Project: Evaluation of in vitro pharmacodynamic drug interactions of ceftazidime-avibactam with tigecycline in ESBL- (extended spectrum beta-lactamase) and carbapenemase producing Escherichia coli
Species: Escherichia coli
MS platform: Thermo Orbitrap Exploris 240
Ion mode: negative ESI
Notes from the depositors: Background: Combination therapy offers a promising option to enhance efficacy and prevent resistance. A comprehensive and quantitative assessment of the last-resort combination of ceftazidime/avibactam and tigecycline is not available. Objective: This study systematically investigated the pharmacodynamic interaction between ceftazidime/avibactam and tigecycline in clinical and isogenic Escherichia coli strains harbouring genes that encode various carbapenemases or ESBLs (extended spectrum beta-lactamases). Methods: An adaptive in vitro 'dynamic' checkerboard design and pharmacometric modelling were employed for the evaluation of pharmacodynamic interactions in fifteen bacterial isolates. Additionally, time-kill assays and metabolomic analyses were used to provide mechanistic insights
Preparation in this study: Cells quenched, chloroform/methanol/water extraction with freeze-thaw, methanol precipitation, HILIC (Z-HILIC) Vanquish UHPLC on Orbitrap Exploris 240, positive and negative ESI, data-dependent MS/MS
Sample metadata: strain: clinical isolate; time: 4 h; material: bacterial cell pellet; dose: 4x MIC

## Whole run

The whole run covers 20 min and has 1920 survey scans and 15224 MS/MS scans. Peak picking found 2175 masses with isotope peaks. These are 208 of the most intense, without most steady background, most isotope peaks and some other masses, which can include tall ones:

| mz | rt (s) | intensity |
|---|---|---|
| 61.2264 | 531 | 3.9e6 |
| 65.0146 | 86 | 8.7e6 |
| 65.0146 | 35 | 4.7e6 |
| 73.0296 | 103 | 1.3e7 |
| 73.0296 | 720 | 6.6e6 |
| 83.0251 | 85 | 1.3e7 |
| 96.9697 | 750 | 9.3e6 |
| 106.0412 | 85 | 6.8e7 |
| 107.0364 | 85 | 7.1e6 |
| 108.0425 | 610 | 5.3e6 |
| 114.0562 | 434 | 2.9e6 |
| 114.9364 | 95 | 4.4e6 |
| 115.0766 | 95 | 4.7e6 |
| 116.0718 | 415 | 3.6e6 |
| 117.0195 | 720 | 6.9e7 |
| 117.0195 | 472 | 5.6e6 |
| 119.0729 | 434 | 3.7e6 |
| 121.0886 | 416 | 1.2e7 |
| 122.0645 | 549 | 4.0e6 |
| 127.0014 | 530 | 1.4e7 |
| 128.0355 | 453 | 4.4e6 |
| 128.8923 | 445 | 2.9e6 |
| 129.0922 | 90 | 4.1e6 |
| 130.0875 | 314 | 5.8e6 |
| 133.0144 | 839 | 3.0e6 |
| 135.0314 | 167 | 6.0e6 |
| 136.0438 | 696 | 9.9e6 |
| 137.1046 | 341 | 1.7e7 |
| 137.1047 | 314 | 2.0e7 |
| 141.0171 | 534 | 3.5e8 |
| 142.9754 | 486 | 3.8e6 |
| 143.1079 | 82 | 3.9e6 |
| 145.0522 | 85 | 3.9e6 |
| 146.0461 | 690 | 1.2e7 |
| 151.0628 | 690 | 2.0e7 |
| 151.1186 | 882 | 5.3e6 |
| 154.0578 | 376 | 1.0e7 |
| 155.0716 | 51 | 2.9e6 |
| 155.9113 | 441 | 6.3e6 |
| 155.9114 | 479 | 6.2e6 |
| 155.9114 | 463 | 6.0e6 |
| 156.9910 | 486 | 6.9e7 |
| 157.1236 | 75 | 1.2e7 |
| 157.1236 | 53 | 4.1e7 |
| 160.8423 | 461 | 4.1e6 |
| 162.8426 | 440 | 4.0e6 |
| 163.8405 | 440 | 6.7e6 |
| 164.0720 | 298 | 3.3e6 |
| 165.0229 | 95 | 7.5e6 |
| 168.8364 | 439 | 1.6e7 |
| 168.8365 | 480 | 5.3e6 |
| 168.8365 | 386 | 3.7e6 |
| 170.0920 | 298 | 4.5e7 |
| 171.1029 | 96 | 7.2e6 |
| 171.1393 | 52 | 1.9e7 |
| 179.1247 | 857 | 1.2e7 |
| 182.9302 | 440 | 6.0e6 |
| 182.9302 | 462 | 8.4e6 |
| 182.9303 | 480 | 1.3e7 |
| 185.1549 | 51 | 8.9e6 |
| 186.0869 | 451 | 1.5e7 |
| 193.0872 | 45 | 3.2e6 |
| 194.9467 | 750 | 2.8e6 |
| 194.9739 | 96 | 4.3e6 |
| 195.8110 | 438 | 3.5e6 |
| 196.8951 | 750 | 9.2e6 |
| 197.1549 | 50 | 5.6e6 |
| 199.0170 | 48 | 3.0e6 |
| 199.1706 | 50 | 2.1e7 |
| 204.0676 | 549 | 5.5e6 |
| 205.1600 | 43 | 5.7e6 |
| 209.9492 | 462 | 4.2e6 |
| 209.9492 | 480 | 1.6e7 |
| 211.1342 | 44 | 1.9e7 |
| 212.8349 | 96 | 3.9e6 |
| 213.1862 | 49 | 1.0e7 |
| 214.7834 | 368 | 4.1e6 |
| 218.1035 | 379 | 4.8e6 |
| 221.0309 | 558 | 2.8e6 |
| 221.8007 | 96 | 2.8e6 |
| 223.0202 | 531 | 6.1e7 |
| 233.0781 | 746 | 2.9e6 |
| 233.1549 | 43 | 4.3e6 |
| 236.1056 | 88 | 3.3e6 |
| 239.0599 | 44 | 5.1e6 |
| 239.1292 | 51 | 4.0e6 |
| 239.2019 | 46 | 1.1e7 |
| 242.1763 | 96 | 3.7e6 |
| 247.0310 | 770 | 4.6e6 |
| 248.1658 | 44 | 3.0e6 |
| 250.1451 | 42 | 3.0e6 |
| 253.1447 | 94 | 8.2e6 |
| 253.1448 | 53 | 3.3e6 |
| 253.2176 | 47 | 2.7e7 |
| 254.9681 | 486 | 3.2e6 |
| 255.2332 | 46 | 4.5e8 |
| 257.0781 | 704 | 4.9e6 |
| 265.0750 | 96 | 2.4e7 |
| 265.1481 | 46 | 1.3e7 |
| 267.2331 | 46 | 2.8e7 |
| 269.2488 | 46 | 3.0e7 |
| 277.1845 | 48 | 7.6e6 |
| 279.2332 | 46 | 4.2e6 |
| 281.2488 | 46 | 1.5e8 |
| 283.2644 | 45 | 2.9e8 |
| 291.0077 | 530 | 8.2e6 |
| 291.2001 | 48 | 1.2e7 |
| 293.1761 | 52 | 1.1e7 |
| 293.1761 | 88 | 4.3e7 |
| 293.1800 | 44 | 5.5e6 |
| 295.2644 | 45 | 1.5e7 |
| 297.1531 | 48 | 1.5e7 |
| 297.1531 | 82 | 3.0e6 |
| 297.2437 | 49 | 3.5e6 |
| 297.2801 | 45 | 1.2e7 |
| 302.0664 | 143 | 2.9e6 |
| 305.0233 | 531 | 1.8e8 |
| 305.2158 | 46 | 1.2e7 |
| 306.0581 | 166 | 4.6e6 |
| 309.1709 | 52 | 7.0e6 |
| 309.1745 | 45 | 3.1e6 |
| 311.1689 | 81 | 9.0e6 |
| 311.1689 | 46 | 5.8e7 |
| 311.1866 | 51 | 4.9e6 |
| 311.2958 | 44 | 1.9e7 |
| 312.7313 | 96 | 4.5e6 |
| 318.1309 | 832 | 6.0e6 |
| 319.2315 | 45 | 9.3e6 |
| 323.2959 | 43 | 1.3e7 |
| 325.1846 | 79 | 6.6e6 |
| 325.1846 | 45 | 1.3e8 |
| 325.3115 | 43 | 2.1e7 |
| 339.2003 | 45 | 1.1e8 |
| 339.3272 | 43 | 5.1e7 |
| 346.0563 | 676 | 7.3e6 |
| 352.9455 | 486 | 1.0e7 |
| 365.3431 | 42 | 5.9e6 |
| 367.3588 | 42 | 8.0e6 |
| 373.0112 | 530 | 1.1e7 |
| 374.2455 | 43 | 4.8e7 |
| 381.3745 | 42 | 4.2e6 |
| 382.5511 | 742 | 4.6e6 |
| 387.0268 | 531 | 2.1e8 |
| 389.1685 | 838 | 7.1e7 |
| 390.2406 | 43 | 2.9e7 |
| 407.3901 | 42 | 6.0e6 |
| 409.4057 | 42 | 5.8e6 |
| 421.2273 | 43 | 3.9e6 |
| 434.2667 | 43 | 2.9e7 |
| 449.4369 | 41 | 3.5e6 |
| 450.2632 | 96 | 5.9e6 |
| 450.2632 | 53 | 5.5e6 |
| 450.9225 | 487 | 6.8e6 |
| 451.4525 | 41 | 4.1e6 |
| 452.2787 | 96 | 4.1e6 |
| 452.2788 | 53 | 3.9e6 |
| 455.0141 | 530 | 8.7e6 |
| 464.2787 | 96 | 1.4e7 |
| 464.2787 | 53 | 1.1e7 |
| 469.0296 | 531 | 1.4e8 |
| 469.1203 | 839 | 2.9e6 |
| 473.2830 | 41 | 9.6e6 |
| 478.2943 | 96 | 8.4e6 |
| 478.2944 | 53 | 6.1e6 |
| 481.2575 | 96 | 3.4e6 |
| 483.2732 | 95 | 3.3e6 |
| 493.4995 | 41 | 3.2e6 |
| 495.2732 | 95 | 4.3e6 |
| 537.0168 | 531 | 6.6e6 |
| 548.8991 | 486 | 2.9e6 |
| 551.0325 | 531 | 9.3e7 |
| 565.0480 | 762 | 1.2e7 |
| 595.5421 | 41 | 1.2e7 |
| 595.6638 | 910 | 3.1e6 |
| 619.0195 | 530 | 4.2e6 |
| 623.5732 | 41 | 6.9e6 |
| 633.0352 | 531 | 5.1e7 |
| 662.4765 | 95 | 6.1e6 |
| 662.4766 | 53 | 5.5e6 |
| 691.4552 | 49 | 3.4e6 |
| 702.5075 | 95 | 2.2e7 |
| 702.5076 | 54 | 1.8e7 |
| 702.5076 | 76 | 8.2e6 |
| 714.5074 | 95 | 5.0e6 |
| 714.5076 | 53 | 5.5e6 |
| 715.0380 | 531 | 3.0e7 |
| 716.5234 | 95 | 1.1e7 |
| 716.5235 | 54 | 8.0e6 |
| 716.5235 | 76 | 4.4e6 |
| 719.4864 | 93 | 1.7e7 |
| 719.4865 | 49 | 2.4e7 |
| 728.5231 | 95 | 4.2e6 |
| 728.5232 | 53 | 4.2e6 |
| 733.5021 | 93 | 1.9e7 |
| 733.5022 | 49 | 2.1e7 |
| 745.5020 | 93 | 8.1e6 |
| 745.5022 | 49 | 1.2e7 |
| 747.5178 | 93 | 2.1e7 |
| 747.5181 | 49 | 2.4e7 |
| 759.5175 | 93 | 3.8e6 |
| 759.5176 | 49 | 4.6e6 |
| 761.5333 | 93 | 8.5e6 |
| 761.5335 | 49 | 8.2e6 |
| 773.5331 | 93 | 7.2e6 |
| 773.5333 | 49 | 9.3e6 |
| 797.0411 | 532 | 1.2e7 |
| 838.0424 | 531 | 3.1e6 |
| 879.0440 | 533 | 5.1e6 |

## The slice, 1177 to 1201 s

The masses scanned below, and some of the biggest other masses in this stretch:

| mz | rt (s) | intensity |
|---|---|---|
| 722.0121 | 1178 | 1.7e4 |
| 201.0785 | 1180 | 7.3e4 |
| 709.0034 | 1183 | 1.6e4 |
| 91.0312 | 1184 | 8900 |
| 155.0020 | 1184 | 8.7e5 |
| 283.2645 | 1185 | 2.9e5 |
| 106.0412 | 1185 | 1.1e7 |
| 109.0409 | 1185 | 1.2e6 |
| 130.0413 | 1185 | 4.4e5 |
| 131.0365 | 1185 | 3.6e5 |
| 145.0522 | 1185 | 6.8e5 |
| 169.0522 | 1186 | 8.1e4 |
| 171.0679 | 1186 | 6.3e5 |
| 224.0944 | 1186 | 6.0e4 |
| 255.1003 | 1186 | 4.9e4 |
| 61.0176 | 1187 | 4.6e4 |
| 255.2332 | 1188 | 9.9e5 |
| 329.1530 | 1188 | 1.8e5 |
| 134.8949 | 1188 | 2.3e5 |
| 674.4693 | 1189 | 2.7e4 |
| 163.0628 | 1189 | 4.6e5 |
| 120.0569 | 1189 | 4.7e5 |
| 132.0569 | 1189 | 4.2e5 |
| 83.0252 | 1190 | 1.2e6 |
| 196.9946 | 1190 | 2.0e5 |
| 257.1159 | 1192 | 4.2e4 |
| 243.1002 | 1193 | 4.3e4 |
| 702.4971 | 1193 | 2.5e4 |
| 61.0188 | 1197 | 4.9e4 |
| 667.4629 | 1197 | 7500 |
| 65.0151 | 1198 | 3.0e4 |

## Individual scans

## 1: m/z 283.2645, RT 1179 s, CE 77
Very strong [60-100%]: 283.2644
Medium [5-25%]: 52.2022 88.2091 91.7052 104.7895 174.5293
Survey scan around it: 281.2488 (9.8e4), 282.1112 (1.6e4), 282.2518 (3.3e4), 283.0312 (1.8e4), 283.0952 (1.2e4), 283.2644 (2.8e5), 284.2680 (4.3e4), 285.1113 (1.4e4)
The ion is C18H35O2-. This scan alone may not settle the call.

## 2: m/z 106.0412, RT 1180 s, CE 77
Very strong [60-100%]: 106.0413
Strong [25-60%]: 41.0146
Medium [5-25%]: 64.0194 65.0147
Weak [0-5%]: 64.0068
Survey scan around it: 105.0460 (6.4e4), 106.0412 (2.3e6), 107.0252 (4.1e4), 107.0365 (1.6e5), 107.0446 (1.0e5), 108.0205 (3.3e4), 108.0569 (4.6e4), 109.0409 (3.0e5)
The ion is C5H4N3-.

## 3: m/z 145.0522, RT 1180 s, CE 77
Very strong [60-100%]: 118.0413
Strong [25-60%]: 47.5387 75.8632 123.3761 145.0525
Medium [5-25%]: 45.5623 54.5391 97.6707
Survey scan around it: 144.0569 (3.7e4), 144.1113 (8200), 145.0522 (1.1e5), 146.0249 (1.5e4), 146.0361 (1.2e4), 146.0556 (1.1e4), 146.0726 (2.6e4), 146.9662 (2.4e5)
The ion is C7H5N4-. This scan alone may not settle the call. Much of the strong signal is not assigned to this ion.

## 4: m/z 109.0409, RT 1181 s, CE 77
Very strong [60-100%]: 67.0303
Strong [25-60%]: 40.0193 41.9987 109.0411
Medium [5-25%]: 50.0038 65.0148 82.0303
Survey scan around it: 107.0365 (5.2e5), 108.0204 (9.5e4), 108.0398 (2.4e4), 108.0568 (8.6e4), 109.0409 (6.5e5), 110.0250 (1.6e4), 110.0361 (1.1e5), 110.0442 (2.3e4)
Likely formula C5H6N2O ([M-H]-, ion C5H5N2O-).
Ranked candidates for C5H6N2O [M-H]-:
  N-[(Z)-2-cyanoethenyl]acetamide, CC(=O)NC=CC#N: 30%
  N-(1-cyanoethenyl)acetamide, C=C(C#N)NC(C)=O: 8%
  something else: 62%

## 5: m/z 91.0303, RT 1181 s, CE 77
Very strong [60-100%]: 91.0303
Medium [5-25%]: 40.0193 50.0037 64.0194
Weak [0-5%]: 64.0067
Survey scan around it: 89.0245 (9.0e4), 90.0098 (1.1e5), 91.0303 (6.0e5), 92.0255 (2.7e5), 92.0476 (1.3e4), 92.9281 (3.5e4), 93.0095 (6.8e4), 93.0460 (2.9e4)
The ion is C5H3N2-.

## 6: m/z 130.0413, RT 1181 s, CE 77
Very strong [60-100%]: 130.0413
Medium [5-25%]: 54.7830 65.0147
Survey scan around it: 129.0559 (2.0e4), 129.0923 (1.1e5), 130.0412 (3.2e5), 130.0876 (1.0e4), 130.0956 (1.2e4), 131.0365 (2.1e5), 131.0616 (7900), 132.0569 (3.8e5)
Likely formula C7H5N3 ([M-H]-, ion C7H4N3-). This scan alone may not settle the call.
Ranked candidates for C7H5N3 [M-H]-:
  2,5,8-triazabicyclo[5.3.0]deca-1,3,4,6,9-pentaene, C1=CN=c2cc[nH]c2=CN=1: 13%
  3,4,8-triazabicyclo[5.3.0]deca-1(7),2,4,5,9-pentaene, C1=Cc2[nH]ccc2C=NN=1: 4%
  something else: 83%

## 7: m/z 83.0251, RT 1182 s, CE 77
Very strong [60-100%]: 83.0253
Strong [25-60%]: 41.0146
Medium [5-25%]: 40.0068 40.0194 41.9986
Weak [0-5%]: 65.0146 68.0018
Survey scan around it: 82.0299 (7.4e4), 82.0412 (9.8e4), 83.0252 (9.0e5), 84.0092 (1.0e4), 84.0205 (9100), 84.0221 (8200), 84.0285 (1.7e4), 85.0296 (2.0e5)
Likely formula C3H4N2O ([M-H]-, ion C3H3N2O-).
Ranked candidates for C3H4N2O [M-H]-:
  N-cyanoacetamide, CC(=O)NC#N: 31%
  something else: 69%

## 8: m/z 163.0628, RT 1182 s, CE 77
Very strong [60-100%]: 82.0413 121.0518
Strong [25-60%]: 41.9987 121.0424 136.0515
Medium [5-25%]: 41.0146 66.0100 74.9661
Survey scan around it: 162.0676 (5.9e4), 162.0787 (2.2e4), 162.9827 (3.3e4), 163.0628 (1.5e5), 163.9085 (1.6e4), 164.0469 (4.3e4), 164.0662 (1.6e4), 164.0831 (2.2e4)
Likely formula C7H8N4O ([M-H]-, ion C7H7N4O-).
Ranked candidates for C7H8N4O [M-H]-:
  2,5-dimethyl-1H-[1,2,4]triazolo[1,5-a]pyrimidin-7-one, Cc1cc(=O)n2[nH]c(C)nc2n1: 8%
  2-amino-5-methyl-6H-pyrazolo[1,5-a]pyrimidin-7-one, CC1=Nc2cc(N)nn2C(=O)C1: 3%
  something else: 89%

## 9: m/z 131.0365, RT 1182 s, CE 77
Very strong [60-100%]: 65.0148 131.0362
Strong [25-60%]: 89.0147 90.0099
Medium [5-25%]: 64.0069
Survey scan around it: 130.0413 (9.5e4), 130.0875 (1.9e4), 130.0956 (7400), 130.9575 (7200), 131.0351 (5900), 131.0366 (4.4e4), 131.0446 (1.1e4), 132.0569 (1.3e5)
The ion is C6H3N4-. Likely class: Organonitrogen compounds.

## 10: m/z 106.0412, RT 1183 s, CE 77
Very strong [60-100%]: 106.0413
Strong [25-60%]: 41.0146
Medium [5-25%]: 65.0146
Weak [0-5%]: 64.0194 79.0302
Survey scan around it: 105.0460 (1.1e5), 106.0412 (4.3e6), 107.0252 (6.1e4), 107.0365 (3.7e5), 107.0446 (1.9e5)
Likely formula C5H5N3 ([M-H]-, ion C5H4N3-).
Ranked candidates for C5H5N3 [M-H]-:
  5-ethynyl-1H-imidazol-2-amine, C#Cc1cnc(N)[nH]1: 10%
  CC(CC#N)=NC#N (in silico): 4%
  something else: 86%

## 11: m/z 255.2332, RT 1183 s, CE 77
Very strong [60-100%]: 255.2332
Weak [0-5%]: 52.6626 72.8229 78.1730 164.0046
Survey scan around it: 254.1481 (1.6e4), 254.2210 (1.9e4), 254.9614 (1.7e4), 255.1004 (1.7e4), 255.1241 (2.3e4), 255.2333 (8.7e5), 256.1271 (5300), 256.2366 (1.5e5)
The ion is C16H31O2-. This scan alone may not settle the call.

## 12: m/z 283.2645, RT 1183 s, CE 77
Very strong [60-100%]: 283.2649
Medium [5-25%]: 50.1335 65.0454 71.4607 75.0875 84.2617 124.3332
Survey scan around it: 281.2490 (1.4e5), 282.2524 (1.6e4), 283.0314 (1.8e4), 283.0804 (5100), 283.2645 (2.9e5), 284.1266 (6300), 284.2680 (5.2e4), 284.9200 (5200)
The ion is C18H35O2-. This scan alone may not settle the call.

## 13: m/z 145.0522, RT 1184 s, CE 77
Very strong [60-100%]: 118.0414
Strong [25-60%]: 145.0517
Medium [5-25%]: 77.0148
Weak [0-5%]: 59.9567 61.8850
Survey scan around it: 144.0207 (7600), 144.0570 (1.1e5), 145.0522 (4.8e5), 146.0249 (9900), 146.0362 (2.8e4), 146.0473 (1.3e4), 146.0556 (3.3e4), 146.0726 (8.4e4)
Likely formula C7H6N4 ([M-H]-, ion C7H5N4-).

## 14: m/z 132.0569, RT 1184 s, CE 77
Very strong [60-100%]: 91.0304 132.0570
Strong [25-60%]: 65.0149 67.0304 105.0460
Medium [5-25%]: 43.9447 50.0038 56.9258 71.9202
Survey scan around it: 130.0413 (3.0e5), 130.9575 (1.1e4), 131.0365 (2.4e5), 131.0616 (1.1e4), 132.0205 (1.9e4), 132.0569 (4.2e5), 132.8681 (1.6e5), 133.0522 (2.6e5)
The ion is C7H6N3-.

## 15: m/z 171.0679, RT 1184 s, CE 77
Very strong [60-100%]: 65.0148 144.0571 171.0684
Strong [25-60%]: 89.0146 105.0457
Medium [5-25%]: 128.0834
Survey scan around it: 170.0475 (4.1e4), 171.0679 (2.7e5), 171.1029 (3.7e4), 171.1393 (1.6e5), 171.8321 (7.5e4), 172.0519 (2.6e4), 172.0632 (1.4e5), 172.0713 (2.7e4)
Likely formula C9H8N4 ([M-H]-, ion C9H7N4-).
Ranked candidates for C9H8N4 [M-H]-:
  2-ethylpropane-1,1,3,3-tetracarbonitrile, CCC(C(C#N)C#N)C(C#N)C#N: 21%
  2,2-dimethylpropane-1,1,3,3-tetracarbonitrile, CC(C)(C(C#N)C#N)C(C#N)C#N: 21%
  2-amino-4,6-dimethylpyridine-3,5-dicarbonitrile, Cc1nc(N)c(C#N)c(C)c1C#N: 9%
  4-amino-2-methylpenta-1,3-diene-1,1,3-tricarbonitrile, CC(N)=C(C#N)C(C)=C(C#N)C#N: 3%
  something else: 46%

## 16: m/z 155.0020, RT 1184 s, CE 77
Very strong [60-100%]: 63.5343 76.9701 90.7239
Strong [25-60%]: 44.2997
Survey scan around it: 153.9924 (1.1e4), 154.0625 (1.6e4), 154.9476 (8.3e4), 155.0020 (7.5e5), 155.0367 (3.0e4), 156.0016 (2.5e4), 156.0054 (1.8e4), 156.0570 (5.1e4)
The ion is C3H7O5S-. This scan alone may not settle the call.

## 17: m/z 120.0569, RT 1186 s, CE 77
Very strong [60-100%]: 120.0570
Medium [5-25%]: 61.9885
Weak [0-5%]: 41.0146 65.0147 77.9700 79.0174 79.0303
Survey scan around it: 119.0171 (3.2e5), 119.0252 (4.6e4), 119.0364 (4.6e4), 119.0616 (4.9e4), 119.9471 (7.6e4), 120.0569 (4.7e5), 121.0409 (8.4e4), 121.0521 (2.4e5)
The ion is C6H6N3-.

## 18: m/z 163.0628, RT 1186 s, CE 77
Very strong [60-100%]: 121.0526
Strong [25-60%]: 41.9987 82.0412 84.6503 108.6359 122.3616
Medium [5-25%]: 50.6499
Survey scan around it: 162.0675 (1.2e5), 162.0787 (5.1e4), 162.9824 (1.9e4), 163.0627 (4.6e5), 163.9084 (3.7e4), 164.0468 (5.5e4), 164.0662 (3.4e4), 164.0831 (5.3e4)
Likely formula C7H8N4O ([M-H]-, ion C7H7N4O-).

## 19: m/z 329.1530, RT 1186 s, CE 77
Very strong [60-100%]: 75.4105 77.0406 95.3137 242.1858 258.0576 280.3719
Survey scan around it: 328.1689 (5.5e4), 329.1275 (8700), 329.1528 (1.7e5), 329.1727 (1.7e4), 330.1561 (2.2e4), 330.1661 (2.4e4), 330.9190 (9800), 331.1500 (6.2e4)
Best ion formula, uncertain: C17H26ClO4-. This scan alone may not settle the call. Much of the strong signal is not assigned to this ion.

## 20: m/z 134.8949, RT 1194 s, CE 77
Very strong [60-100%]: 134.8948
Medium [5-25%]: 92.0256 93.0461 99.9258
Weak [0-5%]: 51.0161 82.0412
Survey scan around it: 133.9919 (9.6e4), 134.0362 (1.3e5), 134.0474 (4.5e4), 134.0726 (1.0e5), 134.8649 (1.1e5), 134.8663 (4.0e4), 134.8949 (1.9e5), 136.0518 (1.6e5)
Reads as inorganic or metal-containing ion. This scan alone may not settle the call. The spectrum may be mixed.

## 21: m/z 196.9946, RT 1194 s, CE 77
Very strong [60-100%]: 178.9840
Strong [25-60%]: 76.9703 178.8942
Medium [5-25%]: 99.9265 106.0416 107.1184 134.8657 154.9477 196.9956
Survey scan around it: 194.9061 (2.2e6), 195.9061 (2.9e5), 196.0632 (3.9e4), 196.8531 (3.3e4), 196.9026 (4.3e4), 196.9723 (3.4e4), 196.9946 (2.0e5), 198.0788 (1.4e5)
Reads as inorganic or metal-containing ion.

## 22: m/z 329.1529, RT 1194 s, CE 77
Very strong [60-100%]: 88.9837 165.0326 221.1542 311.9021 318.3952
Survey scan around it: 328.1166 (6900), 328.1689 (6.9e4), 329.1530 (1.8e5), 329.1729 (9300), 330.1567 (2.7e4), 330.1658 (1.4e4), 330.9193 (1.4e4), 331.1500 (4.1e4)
Best ion formula, uncertain: C17H26ClO4-. Much of the strong signal is not assigned to this ion.

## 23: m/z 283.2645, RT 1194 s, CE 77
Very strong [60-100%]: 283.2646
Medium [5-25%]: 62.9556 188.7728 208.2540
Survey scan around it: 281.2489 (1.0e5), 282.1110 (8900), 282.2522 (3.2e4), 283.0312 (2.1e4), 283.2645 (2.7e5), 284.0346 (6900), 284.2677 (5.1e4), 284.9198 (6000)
The ion is C18H35O2-.

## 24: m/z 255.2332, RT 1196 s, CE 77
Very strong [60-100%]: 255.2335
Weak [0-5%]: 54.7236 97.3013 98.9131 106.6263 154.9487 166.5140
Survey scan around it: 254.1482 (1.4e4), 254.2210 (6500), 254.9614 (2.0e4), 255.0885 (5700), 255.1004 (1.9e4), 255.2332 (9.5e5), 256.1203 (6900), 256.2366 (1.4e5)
The ion is C16H31O2-. This scan alone may not settle the call.

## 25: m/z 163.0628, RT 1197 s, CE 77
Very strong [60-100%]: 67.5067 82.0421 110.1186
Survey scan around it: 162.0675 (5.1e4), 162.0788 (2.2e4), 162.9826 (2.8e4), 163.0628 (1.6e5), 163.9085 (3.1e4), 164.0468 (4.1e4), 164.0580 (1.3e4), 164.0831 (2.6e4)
The ion is C7H7N4O-. This scan alone may not settle the call. Much of the strong signal is not assigned to this ion.

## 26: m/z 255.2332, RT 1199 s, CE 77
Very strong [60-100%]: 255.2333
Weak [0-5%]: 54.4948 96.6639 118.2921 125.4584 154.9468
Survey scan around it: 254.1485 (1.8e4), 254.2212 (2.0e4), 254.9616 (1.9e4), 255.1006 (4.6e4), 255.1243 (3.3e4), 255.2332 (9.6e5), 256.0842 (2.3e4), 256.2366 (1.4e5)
The ion is C16H31O2-. This scan alone may not settle the call.

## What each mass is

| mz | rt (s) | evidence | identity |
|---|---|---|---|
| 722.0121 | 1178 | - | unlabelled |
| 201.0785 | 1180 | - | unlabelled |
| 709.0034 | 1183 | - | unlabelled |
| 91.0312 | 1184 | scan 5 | C5H3N2- |
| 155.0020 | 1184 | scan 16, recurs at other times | probably C3H7O5S- (perhaps background, or a peak's tail) |
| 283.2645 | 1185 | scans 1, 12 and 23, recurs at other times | probably C18H35O2- (perhaps background, or a peak's tail) |
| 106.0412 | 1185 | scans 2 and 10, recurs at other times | probably C5H5N3 [M-H]- (perhaps background, or a peak's tail) |
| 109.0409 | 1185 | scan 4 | probably C5H6N2O [M-H]- |
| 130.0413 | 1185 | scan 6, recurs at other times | probably C7H5N3 [M-H]- (perhaps background, or a peak's tail) |
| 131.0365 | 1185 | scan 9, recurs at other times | C6H3N4- (perhaps background, or a peak's tail) |
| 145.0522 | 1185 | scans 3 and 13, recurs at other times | probably C7H6N4 [M-H]- (perhaps background, or a peak's tail) |
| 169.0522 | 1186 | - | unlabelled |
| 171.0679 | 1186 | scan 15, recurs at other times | probably C9H8N4 [M-H]- (perhaps background, or a peak's tail) |
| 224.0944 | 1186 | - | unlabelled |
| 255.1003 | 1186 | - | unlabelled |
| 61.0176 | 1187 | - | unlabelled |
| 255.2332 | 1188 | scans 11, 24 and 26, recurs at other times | probably C16H31O2- (perhaps background, or a peak's tail) |
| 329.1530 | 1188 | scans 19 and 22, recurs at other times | tentatively C17H26ClO4- (the spectrum may be mixed) (perhaps background, or a peak's tail) |
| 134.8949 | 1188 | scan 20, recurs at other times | probably an inorganic or metal-containing ion (perhaps background, or a peak's tail) |
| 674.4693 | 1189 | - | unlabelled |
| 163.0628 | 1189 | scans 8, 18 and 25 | probably C7H8N4O [M-H]- |
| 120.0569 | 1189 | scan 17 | probably C6H6N3- |
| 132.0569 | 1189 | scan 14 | C7H6N3- |
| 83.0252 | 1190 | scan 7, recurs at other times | probably C3H4N2O [M-H]- (perhaps background, or a peak's tail) |
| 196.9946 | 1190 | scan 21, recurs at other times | probably an inorganic or metal-containing ion (perhaps background, or a peak's tail) |
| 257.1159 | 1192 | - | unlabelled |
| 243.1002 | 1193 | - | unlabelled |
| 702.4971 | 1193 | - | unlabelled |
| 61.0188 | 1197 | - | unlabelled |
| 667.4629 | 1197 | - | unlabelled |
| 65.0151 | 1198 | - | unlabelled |